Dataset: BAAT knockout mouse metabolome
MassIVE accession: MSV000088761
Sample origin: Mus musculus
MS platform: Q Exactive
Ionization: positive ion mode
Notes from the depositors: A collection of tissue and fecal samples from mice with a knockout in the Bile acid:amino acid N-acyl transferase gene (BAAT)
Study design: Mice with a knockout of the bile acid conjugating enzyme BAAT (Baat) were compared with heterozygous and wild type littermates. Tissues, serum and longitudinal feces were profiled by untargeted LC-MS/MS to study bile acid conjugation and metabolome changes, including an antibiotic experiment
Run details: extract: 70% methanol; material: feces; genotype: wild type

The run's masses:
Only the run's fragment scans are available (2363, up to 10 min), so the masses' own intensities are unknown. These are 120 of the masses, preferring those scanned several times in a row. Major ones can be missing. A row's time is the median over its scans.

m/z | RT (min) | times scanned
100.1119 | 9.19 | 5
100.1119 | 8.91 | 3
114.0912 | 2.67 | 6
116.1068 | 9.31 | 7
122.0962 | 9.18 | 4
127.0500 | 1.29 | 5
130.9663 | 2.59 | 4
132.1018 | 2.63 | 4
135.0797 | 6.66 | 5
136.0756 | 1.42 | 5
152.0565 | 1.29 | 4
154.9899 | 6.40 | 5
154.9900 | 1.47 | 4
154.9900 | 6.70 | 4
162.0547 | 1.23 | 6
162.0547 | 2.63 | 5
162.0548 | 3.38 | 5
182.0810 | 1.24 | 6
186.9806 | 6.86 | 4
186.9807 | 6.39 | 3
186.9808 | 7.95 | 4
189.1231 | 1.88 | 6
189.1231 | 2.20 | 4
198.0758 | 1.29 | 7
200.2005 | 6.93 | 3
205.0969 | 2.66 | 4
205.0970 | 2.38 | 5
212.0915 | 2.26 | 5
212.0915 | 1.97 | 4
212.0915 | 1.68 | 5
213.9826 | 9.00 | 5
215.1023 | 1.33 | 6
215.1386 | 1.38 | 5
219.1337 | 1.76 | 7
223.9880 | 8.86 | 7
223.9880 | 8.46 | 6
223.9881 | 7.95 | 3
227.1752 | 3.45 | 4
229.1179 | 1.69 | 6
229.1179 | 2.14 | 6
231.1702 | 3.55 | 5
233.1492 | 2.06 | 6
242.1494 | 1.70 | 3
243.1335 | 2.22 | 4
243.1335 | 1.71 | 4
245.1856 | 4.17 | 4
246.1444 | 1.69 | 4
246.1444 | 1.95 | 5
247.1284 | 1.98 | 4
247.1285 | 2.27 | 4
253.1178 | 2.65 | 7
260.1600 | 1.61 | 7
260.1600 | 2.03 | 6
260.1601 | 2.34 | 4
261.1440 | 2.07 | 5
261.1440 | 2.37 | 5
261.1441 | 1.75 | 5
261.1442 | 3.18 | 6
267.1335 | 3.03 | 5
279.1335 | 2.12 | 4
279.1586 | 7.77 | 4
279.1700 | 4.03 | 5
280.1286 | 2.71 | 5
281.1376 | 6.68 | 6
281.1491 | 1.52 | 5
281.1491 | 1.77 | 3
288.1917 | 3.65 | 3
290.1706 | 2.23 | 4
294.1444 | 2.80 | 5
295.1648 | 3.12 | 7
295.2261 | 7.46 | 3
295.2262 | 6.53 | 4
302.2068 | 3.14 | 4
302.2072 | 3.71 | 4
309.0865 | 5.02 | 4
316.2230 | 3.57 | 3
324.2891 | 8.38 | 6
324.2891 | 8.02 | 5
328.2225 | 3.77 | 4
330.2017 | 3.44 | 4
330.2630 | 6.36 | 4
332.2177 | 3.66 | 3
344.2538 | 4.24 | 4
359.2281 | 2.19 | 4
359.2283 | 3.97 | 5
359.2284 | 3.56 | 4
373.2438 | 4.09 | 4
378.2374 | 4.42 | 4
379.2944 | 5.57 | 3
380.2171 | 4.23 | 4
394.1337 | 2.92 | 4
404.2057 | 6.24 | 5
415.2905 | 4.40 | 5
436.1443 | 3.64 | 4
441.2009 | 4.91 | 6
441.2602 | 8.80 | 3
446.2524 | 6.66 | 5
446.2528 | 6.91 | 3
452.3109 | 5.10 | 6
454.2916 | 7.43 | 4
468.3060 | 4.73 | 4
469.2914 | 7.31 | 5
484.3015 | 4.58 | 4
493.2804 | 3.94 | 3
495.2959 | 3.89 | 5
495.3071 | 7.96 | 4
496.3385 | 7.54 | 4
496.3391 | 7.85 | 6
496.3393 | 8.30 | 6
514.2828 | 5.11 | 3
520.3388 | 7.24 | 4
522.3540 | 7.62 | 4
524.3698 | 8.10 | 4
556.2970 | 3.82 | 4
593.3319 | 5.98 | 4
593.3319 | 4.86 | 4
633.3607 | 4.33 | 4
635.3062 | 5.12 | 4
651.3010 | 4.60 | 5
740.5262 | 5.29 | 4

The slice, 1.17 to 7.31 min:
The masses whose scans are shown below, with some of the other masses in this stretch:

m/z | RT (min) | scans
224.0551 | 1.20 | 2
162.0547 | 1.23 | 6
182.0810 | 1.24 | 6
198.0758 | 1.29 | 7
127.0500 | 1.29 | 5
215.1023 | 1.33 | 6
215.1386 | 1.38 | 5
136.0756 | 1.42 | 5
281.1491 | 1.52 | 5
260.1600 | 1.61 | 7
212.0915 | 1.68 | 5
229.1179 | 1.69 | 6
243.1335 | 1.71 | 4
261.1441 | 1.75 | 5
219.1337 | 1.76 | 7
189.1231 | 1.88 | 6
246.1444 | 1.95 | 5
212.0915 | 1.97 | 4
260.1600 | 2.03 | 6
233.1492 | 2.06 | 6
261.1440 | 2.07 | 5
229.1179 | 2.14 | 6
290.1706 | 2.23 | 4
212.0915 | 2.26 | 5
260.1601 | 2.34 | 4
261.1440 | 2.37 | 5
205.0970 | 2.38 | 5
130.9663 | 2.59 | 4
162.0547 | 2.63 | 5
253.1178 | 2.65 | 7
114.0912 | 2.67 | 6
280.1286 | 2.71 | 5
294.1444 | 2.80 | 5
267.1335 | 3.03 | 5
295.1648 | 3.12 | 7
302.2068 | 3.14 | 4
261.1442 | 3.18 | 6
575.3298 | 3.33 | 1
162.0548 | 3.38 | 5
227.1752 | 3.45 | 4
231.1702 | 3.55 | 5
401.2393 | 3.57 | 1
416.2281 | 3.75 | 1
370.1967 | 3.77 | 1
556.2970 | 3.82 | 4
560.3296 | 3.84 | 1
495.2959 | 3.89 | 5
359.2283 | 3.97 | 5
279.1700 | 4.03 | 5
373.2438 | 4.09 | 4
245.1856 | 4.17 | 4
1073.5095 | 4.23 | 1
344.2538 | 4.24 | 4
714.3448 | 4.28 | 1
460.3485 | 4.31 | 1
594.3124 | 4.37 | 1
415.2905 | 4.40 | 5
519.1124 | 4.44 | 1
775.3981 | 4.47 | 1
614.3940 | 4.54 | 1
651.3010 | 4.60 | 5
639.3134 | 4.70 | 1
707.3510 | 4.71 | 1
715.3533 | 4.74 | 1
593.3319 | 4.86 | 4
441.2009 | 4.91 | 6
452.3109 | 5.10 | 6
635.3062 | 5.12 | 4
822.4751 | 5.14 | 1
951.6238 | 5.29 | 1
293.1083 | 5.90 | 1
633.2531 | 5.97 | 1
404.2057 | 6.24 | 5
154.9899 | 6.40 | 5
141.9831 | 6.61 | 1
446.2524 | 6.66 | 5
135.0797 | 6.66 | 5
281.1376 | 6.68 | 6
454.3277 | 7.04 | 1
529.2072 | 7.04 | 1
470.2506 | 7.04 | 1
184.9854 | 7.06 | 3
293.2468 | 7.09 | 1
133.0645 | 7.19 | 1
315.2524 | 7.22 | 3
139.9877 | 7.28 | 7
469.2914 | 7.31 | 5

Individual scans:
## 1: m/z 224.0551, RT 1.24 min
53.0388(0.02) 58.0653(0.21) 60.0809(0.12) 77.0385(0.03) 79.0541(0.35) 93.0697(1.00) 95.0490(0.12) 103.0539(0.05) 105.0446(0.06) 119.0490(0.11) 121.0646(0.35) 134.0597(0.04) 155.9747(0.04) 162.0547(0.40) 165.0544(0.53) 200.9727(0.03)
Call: Ion formula probably C10H10NO5+. Another ion of the same compound would help confirm this. (p = 0.62).
Peak formulas, by exact mass:
  165.0544: C9H9O3+ loss of CHNO2
  162.0547: C9H8NO2+ loss of CH2O3
  121.0646: C8H9O+
  119.0490: C8H7O+
  103.0539: C8H7+
  95.0490: C6H7O+
  93.0697: C7H9+
  79.0541: C6H7+

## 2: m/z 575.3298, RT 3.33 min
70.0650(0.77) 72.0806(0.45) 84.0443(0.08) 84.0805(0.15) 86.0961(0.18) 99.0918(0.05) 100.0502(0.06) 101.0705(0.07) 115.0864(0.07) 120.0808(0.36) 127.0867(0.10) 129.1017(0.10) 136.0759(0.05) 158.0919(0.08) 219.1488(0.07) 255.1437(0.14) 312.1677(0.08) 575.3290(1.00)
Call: Likely formula C27H42N8O6 ([M+H]+, ion C27H43N8O6+). (p = 0.89). Likely class: Polypeptides.
Peak formulas, by exact mass:
  575.3290: precursor
  255.1437: C9H17N7O2+•
  219.1488: C13H19N2O+
  158.0919: C6H12N3O2+
  136.0759: C8H10NO+
  129.1017: C6H13N2O+
  127.0867: C6H11N2O+
  120.0808: C8H10N+
  115.0864: C5H11N2O+
  101.0705: C4H9N2O+
  100.0502: C3H6N3O+
  99.0918: C5H11N2+
  86.0961: C5H12N+
  84.0805: C5H10N+
  84.0443: C4H6NO+
  72.0806: C4H10N+
  70.0650: C4H8N+

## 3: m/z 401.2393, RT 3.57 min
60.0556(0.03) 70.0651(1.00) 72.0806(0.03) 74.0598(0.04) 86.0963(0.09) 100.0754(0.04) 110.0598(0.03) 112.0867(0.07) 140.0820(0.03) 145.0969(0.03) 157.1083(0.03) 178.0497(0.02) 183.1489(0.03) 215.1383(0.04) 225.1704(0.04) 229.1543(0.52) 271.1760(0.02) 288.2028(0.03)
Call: Likely formula C18H32N4O6 ([M+H]+, ion C18H33N4O6+). (p = 0.85).
Peak formulas, by exact mass:
  229.1543: C11H21N2O3+
  225.1704: C11H21N4O+
  112.0867: C5H10N3+
  86.0963: C5H12N+
  70.0651: C4H8N+

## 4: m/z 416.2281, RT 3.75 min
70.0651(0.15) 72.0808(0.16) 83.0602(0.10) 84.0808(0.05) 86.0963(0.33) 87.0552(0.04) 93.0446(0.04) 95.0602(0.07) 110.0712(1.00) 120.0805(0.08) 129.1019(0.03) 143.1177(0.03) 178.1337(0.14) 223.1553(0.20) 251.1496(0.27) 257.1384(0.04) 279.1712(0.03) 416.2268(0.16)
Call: [M+H]+ of C21H29N5O4; a weak lead is CC(C)CC(NC(=O)C(N)Cc1cnc[nH]1)C(=O)NC(Cc1ccccc1)C(=O)O or something close to it. (p = 0.52). Likely class: Polypeptides.
Peak formulas, by exact mass:
  416.2268: precursor
  251.1496: C12H19N4O2+
  223.1553: C11H19N4O+
  178.1337: C10H16N3+
  120.0805: C8H10N+
  110.0712: C5H8N3+
  95.0602: C5H7N2+
  93.0446: C5H5N2+
  86.0963: C5H12N+
  84.0808: C5H10N+
  83.0602: C4H7N2+
  72.0808: C4H10N+
  70.0651: C4H8N+
Possible structures for C21H29N5O4 [M+H]+ (probability):
  0.13 CC(C)CC(NC(=O)C(N)Cc1cnc[nH]1)C(=O)NC(Cc1ccccc1)C(=O)O
  0.09 CC(C)CC(N)C(=O)NC(Cc1cnc[nH]1)C(=O)NC(Cc1ccccc1)C(=O)O
  0.06 CCC(C)C(NC(=O)C(N)Cc1cnc[nH]1)C(=O)NC(Cc1ccccc1)C(=O)O
  0.72 something else

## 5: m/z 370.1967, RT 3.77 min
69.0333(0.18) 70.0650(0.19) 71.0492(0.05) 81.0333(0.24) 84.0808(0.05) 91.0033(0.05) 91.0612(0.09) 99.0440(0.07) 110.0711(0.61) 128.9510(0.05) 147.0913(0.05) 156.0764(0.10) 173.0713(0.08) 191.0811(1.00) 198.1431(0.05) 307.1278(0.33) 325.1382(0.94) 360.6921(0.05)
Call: Likely formula C17H27N3O6 ([M+H]+, ion C17H28N3O6+). This scan alone may not settle the call. (p = 0.79).
Peak formulas, by exact mass:
  325.1382: C15H21N2O6+ loss of C2H7N
  307.1278: C15H19N2O5+
  191.0811: C10H11N2O2+
  173.0713: C10H9N2O+
  156.0764: C6H10N3O2+
  147.0913: C9H11N2+
  110.0711: C5H8N3+
  99.0440: C5H7O2+
  91.0033: C2H3O4+
  84.0808: C5H10N+
  81.0333: C5H5O+
  71.0492: C4H7O+
  70.0650: C4H8N+
  69.0333: C4H5O+
Possible structures for C17H27N3O6 [M+H]+ (probability):
  0.06 O=C(O)CCCCCCCCC(O)C(=O)NC(Cc1cnc[nH]1)C(=O)O (in silico)
  0.04 O=C(O)CCCCCCCC(O)CC(=O)NC(Cc1cnc[nH]1)C(=O)O (in silico)
  0.90 something else

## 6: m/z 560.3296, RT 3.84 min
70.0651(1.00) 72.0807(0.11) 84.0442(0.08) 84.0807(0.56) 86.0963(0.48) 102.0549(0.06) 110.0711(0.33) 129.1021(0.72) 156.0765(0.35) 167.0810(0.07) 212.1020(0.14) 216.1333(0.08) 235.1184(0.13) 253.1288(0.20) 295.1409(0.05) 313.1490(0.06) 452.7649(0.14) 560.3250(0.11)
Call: Small ions: 167.0810 C8H11N2O2+, 156.0765 C6H10N3O2+, 129.1021 C6H13N2O+, 110.0711 C5H8N3+, 102.0549 C4H8NO2+, 86.0963 C5H12N+, 84.0807 C5H10N+, 84.0442 C4H6NO+, 72.0807 C4H10N+, 70.0651 C4H8N+. Possible markers: 110.0711 (histidine immonium), 86.0963 (leucine or isoleucine immonium), 84.0807 (lysine or pipecolate immonium). No formula scored well. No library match.

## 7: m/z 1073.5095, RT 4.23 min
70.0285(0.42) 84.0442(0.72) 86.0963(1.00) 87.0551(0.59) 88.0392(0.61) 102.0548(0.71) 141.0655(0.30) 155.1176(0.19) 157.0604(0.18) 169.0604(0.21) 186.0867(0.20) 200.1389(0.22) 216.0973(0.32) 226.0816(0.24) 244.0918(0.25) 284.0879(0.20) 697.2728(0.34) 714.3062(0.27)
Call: Small ions: 169.0604 C7H9N2O3+, 157.0604 C6H9N2O3+, 155.1176 C8H15N2O+, 141.0655 C6H9N2O2+, 102.0548 C4H8NO2+, 88.0392 C3H6NO2+, 87.0551 C3H7N2O+, 86.0963 C5H12N+, 84.0442 C4H6NO+, 70.0285 C3H4NO+. Possible markers: 86.0963 (leucine or isoleucine immonium), 84.0442 (glutamate or glutamine fragment). No formula scored well. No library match.

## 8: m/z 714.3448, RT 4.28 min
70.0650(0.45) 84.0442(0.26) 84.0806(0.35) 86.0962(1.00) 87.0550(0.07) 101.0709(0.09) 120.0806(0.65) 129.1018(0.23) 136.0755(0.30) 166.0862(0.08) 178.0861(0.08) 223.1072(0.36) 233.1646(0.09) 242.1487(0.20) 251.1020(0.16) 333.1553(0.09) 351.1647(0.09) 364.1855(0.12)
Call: Likely formula C34H47N7O10 ([M+H]+, ion C34H48N7O10+). (p = 0.82). Likely class: Polypeptides. This scan alone may not settle the call.
Peak formulas, by exact mass:
  364.1855: C18H26N3O5+
  333.1553: C16H21N4O4+
  251.1020: C12H15N2O4+
  242.1487: C11H20N3O3+
  233.1646: C14H21N2O+
  223.1072: C11H15N2O3+
  178.0861: C10H12NO2+
  166.0862: C9H12NO2+
  136.0755: C8H10NO+
  129.1018: C6H13N2O+
  120.0806: C8H10N+
  101.0709: C4H9N2O+
  87.0550: C3H7N2O+
  86.0962: C5H12N+
  84.0806: C5H10N+
  84.0442: C4H6NO+
  70.0650: C4H8N+
Possible structures for C34H47N7O10 [M+H]+ (probability):
  0.13 CC(C)CC(NC(=O)C(N)C(C)O)C(=O)NC(Cc1ccc(O)cc1)C(=O)NCC(=O)NC(Cc1ccccc1)C(=O)NC(CC(N)=O)C(=O)O (in silico)
  0.87 something else

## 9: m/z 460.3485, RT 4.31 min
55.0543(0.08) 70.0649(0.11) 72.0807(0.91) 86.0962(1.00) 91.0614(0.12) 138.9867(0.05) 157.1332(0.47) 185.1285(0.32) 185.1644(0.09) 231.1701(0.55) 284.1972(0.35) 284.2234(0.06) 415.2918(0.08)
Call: Ranked ion formulas (unconfirmed): C22H46N5O5+, score 0.78. Top candidate: [M+H]+ of C22H45N5O5. Assuming C22H46N5O5+: fragments: 415.2918 C20H39N4O5+, 284.1972 C14H26N3O3+, 231.1701 C11H23N2O3+, 185.1644 C10H21N2O+, 185.1285 C9H17N2O2+, 157.1332 C8H17N2O+, 86.0962 C5H12N+, 72.0807 C4H10N+, 70.0649 C4H8N+, 55.0543 C4H7+. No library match.

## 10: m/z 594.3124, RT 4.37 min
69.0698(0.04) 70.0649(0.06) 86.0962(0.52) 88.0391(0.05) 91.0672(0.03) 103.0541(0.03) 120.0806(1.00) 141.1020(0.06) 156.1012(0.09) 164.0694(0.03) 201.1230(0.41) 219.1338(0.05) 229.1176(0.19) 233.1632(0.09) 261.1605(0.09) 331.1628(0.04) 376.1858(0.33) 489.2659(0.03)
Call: [M+H]+ of C28H43N5O9; a weak lead is CC(C)CC(NC(=O)C(NC(=O)C(N)CCC(=O)O)C(C)C)C(=O)NC(Cc1ccccc1)C(=O)NC(CO)C(=O)O or something close to it. (p = 0.53). Likely class: Polypeptides.
Peak formulas, by exact mass:
  376.1858: C19H26N3O5+
  229.1176: C10H17N2O4+
  219.1338: C9H19N2O4+
  201.1230: C9H17N2O3+
  156.1012: C8H14NO2+
  141.1020: C7H13N2O+
  120.0806: C8H10N+
  88.0391: C3H6NO2+
  86.0962: C5H12N+
  70.0649: C4H8N+
  69.0698: C5H9+

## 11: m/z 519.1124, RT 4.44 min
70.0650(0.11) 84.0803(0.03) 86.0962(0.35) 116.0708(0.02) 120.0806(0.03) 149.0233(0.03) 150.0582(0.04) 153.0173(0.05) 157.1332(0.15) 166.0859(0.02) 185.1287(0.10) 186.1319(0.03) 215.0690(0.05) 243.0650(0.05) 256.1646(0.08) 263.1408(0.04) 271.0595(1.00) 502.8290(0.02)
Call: Small ions: 157.1332 C8H17N2O+, 86.0962 C5H12N+, 70.0650 C4H8N+. Possible markers: 86.0962 (leucine or isoleucine immonium). No formula scored well. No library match.

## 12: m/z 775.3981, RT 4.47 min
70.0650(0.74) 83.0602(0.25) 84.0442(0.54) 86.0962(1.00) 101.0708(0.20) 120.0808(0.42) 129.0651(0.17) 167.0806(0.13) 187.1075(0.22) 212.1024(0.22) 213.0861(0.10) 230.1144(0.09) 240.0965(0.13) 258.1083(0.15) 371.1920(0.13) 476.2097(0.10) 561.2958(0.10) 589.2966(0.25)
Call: Likely formula C36H54N8O11 ([M+H]+, ion C36H55N8O11+). (p = 0.88). Likely class: Polypeptides.
Peak formulas, by exact mass:
  589.2966: C28H41N6O8+
  476.2097: C17H30N7O9+
  258.1083: C10H16N3O5+
  230.1144: C10H12N7+
  213.0861: C9H13N2O4+
  212.1024: C9H14N3O3+
  187.1075: C8H15N2O3+
  167.0806: C8H11N2O2+
  129.0651: C5H9N2O2+
  120.0808: C8H10N+
  101.0708: C4H9N2O+
  86.0962: C5H12N+
  84.0442: C4H6NO+
  83.0602: C4H7N2+
  70.0650: C4H8N+
Possible structures for C36H54N8O11 [M+H]+ (probability):
  0.11 CC(C)CC(NC(=O)C(CCC(=O)O)NC(=O)C(N)CCC(N)=O)C(=O)NC(C)C(=O)NC(Cc1ccccc1)C(=O)N1CCCC1C(=O)NC(C)C(=O)O (in silico)
  0.89 something else

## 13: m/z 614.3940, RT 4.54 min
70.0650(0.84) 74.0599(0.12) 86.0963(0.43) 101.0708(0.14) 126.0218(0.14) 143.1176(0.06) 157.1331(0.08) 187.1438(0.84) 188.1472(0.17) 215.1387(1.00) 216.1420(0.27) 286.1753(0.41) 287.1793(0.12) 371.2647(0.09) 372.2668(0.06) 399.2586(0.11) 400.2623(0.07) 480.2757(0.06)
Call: [M+H]+ of C29H52N6O8; a weak lead is CCC(C)C(NC(=O)C(N)C(C)O)C(=O)NC(CC(C)C)C(=O)NC(C)C(=O)N1CCCC1C(=O)NC(C(=O)O)C(C)C or something close to it. What was isolated is the M+1 isotope of that ion. (p = 0.51)

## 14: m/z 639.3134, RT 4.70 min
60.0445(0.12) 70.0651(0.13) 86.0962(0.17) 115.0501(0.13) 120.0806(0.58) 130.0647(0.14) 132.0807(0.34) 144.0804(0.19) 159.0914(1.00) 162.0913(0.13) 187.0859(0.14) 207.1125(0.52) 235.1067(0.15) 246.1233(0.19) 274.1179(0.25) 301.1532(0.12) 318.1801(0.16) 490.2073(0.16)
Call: Ion formula probably C32H43N6O8+. Another ion of the same compound would help confirm this. (p = 0.77).
Peak formulas, by exact mass:
  490.2073: C26H28N5O5+
  318.1801: C17H24N3O3+
  274.1179: C14H16N3O3+
  246.1233: C13H16N3O2+
  235.1067: C12H15N2O3+
  207.1125: C11H15N2O2+
  187.0859: C11H11N2O+
  162.0913: C10H12NO+
  159.0914: C10H11N2+
  144.0804: C10H10N+
  132.0807: C9H10N+
  130.0647: C9H8N+
  120.0806: C8H10N+
  115.0501: C4H7N2O2+
  86.0962: C5H12N+
  70.0651: C4H8N+
  60.0445: C2H6NO+

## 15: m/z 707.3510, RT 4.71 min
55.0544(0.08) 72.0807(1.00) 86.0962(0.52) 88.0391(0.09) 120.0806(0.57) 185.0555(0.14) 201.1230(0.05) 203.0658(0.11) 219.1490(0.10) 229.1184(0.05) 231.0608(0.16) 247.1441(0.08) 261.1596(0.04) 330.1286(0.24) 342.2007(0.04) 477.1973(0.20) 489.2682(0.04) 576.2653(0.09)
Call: Small ions: 120.0806 C8H10N+, 88.0391 C3H6NO2+, 86.0962 C5H12N+, 72.0807 C4H10N+, 55.0544 C4H7+. Possible markers: 120.0806 (phenylalanine immonium), 86.0962 (leucine or isoleucine immonium). No formula scored well. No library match.

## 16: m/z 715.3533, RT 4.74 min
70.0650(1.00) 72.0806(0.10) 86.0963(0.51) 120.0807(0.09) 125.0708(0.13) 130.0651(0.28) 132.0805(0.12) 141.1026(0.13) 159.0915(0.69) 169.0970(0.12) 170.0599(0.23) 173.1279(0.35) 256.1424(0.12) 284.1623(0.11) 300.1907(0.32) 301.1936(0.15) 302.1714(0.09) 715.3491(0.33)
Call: Small ions: 173.1279 C8H17N2O2+, 169.0970 C8H13N2O2+, 159.0915 C10H11N2+, 132.0805 C9H10N+, 130.0651 C9H8N+, 125.0708 C6H9N2O+, 120.0807 C8H10N+, 86.0963 C5H12N+, 72.0806 C4H10N+, 70.0650 C4H8N+. Possible markers: 159.0915 (tryptophan immonium), 130.0651 (indole methylene), 86.0963 (leucine or isoleucine immonium). No formula scored well. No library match.

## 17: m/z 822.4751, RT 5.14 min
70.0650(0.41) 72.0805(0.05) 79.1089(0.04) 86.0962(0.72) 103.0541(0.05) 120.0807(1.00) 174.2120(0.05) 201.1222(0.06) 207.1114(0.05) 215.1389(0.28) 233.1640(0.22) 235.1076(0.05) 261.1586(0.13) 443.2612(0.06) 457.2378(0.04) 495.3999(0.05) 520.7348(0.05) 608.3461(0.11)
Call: Likely formula C43H63N7O9 ([M+H]+, ion C43H64N7O9+). (p = 0.87).
Peak formulas, by exact mass:
  608.3461: C35H48N2O7+•
  457.2378: C30H33O4+
  443.2612: C19H35N6O6+
  261.1586: C15H21N2O2+
  235.1076: C12H15N2O3+
  233.1640: C14H21N2O+
  215.1389: C10H19N2O3+
  201.1222: C9H17N2O3+
  120.0807: C8H10N+
  103.0541: C8H7+
  86.0962: C5H12N+
  72.0805: C4H10N+
  70.0650: C4H8N+

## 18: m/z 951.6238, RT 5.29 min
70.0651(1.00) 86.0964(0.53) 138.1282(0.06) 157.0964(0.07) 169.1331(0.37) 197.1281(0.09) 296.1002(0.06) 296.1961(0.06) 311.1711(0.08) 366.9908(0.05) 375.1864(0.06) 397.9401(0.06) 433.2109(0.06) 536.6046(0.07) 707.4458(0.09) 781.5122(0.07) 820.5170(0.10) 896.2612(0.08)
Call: Small ions: 169.1331 C9H17N2O+, 86.0964 C5H12N+, 70.0651 C4H8N+. Possible markers: 86.0964 (leucine or isoleucine immonium), 70.0651 (proline immonium). No formula scored well. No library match.

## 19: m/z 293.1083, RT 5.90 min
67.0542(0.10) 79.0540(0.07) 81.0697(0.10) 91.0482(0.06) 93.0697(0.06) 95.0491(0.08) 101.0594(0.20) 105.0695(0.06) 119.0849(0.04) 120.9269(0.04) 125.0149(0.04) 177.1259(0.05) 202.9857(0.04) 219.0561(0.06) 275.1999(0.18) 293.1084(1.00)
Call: Small ions: 93.0697 C7H9+, 81.0697 C6H9+, 79.0540 C6H7+, 67.0542 C5H7+. No formula scored well. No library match.

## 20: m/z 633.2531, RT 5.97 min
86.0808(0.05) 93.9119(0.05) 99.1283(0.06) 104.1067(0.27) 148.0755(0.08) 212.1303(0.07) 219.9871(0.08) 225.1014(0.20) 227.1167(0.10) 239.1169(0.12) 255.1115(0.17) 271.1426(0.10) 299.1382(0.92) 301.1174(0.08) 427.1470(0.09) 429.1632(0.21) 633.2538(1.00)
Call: Ion formula probably C33H37N4O9+. This spectrum alone may not be enough to confirm it. (p = 0.67).
Peak formulas, by exact mass:
  633.2538: precursor
  301.1174: C16H17N2O4+
  299.1382: C17H19N2O3+
  255.1115: C15H15N2O2+
  239.1169: C15H15N2O+
  227.1167: C14H15N2O+
  225.1014: C14H13N2O+
  148.0755: C9H10NO+
  104.1067: C5H14NO+

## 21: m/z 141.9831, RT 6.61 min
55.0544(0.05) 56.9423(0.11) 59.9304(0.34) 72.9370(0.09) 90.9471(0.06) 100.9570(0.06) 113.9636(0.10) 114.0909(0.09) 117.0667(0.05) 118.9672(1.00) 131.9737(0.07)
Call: Reads as inorganic or metal-containing ion. (p = 0.80)

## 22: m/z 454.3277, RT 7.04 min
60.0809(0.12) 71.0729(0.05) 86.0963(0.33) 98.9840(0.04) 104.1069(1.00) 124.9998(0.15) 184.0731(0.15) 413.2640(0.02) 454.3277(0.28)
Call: Likely the lipid LPC O-14:0 (C22H48NO6P, [M+H]+). (p = 0.81).
Peak formulas, by exact mass:
  454.3277: precursor
  184.0731: C5H15NO4P+
  124.9998: C2H6O4P+
  104.1069: C5H14NO+
  98.9840: H4O4P+
  86.0963: C5H12N+
  60.0809: C3H10N+

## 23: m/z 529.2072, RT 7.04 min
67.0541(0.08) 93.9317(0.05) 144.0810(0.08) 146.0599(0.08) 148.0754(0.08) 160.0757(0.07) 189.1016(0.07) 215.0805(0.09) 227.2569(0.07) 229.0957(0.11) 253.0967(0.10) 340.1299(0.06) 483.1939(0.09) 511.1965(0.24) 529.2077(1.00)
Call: Ion formula probably C29H29N4O6+. (p = 0.82).
Peak formulas, by exact mass:
  529.2077: precursor
  511.1965: C29H27N4O5+ loss of H2O
  340.1299: C20H20O5+•
  253.0967: C15H13N2O2+
  215.0805: C12H11N2O2+
  189.1016: C11H13N2O+
  160.0757: C10H10NO+
  148.0754: C9H10NO+
  146.0599: C9H8NO+
  144.0810: C10H10N+
  67.0541: C5H7+
Possible structures for C29H28N4O6 [M+H]+ (probability):
  0.06 COc1cc(C2C(=C(O)c3nc4c(C)cccn4c3C)C(=O)C(=O)N2Cc2cccnc2)cc(OC)c1OC
  0.04 COc1cccc(Nc2nc3ccc(CC(=O)Nc4ccc(C5CN(C(C)=O)CC5C(=O)O)cc4)cc3o2)c1
  0.03 COc1ccccc1Nc1nc2ccc(CC(=O)Nc3ccc(C4CN(C(C)=O)CC4C(=O)O)cc3)cc2o1
  0.87 something else

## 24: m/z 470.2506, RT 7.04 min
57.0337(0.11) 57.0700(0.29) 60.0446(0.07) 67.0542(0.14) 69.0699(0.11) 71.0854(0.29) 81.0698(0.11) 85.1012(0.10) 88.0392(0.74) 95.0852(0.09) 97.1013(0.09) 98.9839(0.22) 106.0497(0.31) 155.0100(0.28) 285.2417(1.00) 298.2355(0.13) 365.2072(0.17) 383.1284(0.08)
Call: A weak lead: LPS 14:0, C20H40NO9P, [M+H]+. (p = 0.58).
Peak formulas, by exact mass:
  365.2072: C17H34O6P+
  285.2417: C17H33O3+
  155.0100: C3H8O5P+
  106.0497: C3H8NO3+
  98.9839: H4O4P+
  97.1013: C7H13+
  95.0852: C7H11+
  88.0392: C3H6NO2+
  85.1012: C6H13+
  81.0698: C6H9+
  71.0854: C5H11+
  69.0699: C5H9+
  67.0542: C5H7+
  60.0446: C2H6NO+
  57.0700: C4H9+
  57.0337: C3H5O+

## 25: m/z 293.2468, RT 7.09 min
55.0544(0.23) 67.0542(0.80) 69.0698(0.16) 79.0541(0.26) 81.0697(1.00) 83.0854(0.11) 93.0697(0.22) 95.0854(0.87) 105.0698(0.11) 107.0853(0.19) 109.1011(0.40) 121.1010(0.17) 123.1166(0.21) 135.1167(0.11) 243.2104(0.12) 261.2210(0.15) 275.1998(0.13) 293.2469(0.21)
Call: A weak lead: FA 18:3 methyl ester, C19H32O2, [M+H]+. (p = 0.58).
Peak formulas, by exact mass:
  293.2469: precursor
  261.2210: C18H29O+ loss of CH4O
  243.2104: C18H27+
  135.1167: C10H15+
  123.1166: C9H15+
  121.1010: C9H13+
  109.1011: C8H13+
  107.0853: C8H11+
  105.0698: C8H9+
  95.0854: C7H11+
  93.0697: C7H9+
  83.0854: C6H11+
  81.0697: C6H9+
  79.0541: C6H7+
  69.0698: C5H9+
  67.0542: C5H7+
  55.0544: C4H7+

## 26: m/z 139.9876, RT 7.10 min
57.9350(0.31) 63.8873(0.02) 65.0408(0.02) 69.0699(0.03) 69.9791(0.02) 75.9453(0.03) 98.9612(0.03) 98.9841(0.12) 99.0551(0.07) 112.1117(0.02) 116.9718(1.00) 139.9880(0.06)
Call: Reads as inorganic or metal-containing ion. This scan alone may not settle the call. (p = 0.78)

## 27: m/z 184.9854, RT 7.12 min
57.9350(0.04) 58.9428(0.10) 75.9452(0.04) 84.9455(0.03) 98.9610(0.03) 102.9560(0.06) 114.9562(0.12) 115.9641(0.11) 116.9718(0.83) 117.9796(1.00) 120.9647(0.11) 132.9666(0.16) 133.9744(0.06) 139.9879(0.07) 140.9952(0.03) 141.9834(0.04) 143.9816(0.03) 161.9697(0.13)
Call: Reads as inorganic or metal-containing ion. (p = 0.80)

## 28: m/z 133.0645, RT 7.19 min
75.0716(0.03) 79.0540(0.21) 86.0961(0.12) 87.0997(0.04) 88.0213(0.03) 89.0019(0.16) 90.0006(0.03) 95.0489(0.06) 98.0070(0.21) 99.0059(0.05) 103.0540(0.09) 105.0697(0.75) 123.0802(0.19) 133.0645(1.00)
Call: Losses from the precursor: CO to 105.0697, CH2O to 103.0540. Small ions: 105.0697 C8H9+, 103.0540 C8H7+, 86.0961 C5H12N+, 79.0540 C6H7+. Possible markers: 86.0961 (leucine or isoleucine immonium). No formula scored well. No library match.

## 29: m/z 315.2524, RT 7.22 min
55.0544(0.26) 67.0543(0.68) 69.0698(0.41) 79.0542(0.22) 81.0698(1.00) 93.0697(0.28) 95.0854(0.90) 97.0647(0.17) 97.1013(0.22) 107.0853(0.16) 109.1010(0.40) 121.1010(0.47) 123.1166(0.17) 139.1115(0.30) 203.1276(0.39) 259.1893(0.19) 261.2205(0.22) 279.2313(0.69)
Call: A weak lead: FA 18:1;O2, C18H34O4, [M+H]+. (p = 0.55).
Peak formulas, by exact mass:
  279.2313: C18H31O2+ loss of 2 H2O
  261.2205: C18H29O+ loss of 3 H2O
  259.1893: C14H27O4+ loss of C4H8
  203.1276: C10H19O4+
  139.1115: C9H15O+
  123.1166: C9H15+
  121.1010: C9H13+
  109.1010: C8H13+
  107.0853: C8H11+
  97.1013: C7H13+
  97.0647: C6H9O+
  95.0854: C7H11+
  93.0697: C7H9+
  81.0698: C6H9+
  79.0542: C6H7+
  69.0698: C5H9+
  67.0543: C5H7+
  55.0544: C4H7+

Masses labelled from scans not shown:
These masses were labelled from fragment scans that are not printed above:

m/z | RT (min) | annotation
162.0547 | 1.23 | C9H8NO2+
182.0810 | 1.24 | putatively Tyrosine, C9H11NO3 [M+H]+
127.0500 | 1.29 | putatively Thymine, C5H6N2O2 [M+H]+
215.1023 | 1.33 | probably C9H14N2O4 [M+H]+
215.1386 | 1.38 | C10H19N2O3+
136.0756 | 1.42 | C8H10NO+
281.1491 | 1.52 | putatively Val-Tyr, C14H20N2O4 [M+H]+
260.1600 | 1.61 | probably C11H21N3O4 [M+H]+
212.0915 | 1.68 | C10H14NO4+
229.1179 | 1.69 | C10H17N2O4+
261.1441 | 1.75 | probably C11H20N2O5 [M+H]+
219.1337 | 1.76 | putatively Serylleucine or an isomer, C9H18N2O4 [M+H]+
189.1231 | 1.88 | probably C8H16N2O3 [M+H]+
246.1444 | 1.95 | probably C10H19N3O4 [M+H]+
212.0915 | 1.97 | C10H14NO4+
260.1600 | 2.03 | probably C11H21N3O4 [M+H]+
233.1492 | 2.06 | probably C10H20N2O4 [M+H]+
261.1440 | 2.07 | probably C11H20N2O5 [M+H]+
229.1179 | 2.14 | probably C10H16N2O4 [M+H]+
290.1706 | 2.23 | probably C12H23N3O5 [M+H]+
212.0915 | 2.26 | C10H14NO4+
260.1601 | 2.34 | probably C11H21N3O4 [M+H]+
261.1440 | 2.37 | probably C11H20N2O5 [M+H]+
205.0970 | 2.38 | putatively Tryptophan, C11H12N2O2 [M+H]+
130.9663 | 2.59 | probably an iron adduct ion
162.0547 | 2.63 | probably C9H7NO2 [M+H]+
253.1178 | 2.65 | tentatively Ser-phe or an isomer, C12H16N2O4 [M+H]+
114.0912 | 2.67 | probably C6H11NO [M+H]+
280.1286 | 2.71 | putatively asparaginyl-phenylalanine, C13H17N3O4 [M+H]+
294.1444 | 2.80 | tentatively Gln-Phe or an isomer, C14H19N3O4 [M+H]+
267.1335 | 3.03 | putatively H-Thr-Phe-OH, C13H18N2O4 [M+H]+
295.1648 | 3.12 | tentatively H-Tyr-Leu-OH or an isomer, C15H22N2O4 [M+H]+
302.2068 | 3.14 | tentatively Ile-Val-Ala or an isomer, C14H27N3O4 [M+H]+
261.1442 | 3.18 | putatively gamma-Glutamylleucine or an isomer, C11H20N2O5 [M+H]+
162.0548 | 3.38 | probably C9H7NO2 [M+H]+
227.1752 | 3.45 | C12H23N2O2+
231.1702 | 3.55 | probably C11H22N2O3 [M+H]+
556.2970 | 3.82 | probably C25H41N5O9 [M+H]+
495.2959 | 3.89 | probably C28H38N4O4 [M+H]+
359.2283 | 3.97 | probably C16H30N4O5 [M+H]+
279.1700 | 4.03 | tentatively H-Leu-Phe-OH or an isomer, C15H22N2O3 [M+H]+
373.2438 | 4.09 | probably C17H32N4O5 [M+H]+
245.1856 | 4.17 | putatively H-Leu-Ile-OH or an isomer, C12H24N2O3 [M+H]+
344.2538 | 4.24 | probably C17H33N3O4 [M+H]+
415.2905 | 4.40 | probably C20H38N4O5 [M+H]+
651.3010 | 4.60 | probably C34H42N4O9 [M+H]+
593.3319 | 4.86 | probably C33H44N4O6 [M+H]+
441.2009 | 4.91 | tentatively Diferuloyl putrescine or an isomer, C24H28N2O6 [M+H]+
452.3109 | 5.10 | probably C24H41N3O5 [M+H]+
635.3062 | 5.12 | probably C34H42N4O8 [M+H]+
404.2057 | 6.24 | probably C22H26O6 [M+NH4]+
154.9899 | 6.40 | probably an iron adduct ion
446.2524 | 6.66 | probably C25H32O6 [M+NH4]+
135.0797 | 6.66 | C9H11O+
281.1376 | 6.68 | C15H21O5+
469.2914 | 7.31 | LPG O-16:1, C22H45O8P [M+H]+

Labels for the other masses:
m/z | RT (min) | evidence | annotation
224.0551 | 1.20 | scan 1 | tentatively C10H10NO5+
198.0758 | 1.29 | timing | probably [M+H-NH3]+ of the molecule that gives 215.1023 (C9H14N2O4)
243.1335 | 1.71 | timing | probably [M+H-H2O]+ of the molecule that gives 261.1441 (C11H20N2O5)
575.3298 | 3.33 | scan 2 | probably C27H42N8O6 [M+H]+
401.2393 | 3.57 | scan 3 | probably C18H32N4O6 [M+H]+
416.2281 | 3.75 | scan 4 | tentatively CC(C)CC(NC(=O)C(N)Cc1cnc[nH]1)C(=O)NC(Cc1ccccc1)C(=O)O or an isomer, C21H29N5O4 [M+H]+
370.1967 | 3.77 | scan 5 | probably C17H27N3O6 [M+H]+
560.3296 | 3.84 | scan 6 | unassigned
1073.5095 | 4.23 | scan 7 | unassigned
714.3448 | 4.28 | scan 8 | probably C34H47N7O10 [M+H]+
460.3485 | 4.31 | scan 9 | unassigned
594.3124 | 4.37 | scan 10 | tentatively CC(C)CC(NC(=O)C(NC(=O)C(N)CCC(=O)O)C(C)C)C(=O)NC(Cc1ccccc1)C(=O)NC(CO)C(=O)O or an isomer, C28H43N5O9 [M+H]+
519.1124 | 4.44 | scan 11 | unassigned
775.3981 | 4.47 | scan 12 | probably C36H54N8O11 [M+H]+
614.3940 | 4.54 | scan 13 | perhaps an isotope peak of C29H53N6O8+
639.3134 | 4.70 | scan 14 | tentatively C32H43N6O8+
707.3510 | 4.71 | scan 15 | unassigned
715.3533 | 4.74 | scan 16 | unassigned
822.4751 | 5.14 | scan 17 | probably C43H63N7O9 [M+H]+
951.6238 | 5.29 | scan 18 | unassigned
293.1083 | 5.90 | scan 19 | unassigned
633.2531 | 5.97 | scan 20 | tentatively C33H37N4O9+
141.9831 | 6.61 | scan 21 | probably an inorganic or metal-containing ion
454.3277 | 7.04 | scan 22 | likely LPC O-14:0, C22H48NO6P [M+H]+
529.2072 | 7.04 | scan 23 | tentatively C29H29N4O6+
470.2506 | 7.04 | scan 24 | tentatively LPS 14:0, C20H40NO9P [M+H]+
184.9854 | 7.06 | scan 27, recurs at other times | probably an inorganic or metal-containing ion (perhaps background, or a peak's tail)
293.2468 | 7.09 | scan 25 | tentatively FA 18:3 methyl ester, C19H32O2 [M+H]+
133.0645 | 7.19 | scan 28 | unassigned
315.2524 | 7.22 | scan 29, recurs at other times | tentatively FA 18:1;O2, C18H34O4 [M+H]+ (perhaps background, or a peak's tail)
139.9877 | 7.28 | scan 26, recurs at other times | probably an inorganic or metal-containing ion (perhaps background, or a peak's tail)

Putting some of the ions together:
- At 1.33 min, 2 masses probably come from one molecule, C9H14N2O4: 215.1023 [M+H]+ and 198.0758 [M+H-NH3]+.
- At 1.75 min, 2 masses probably come from one molecule, C11H20N2O5: 261.1441 [M+H]+ and 243.1335 [M+H-H2O]+.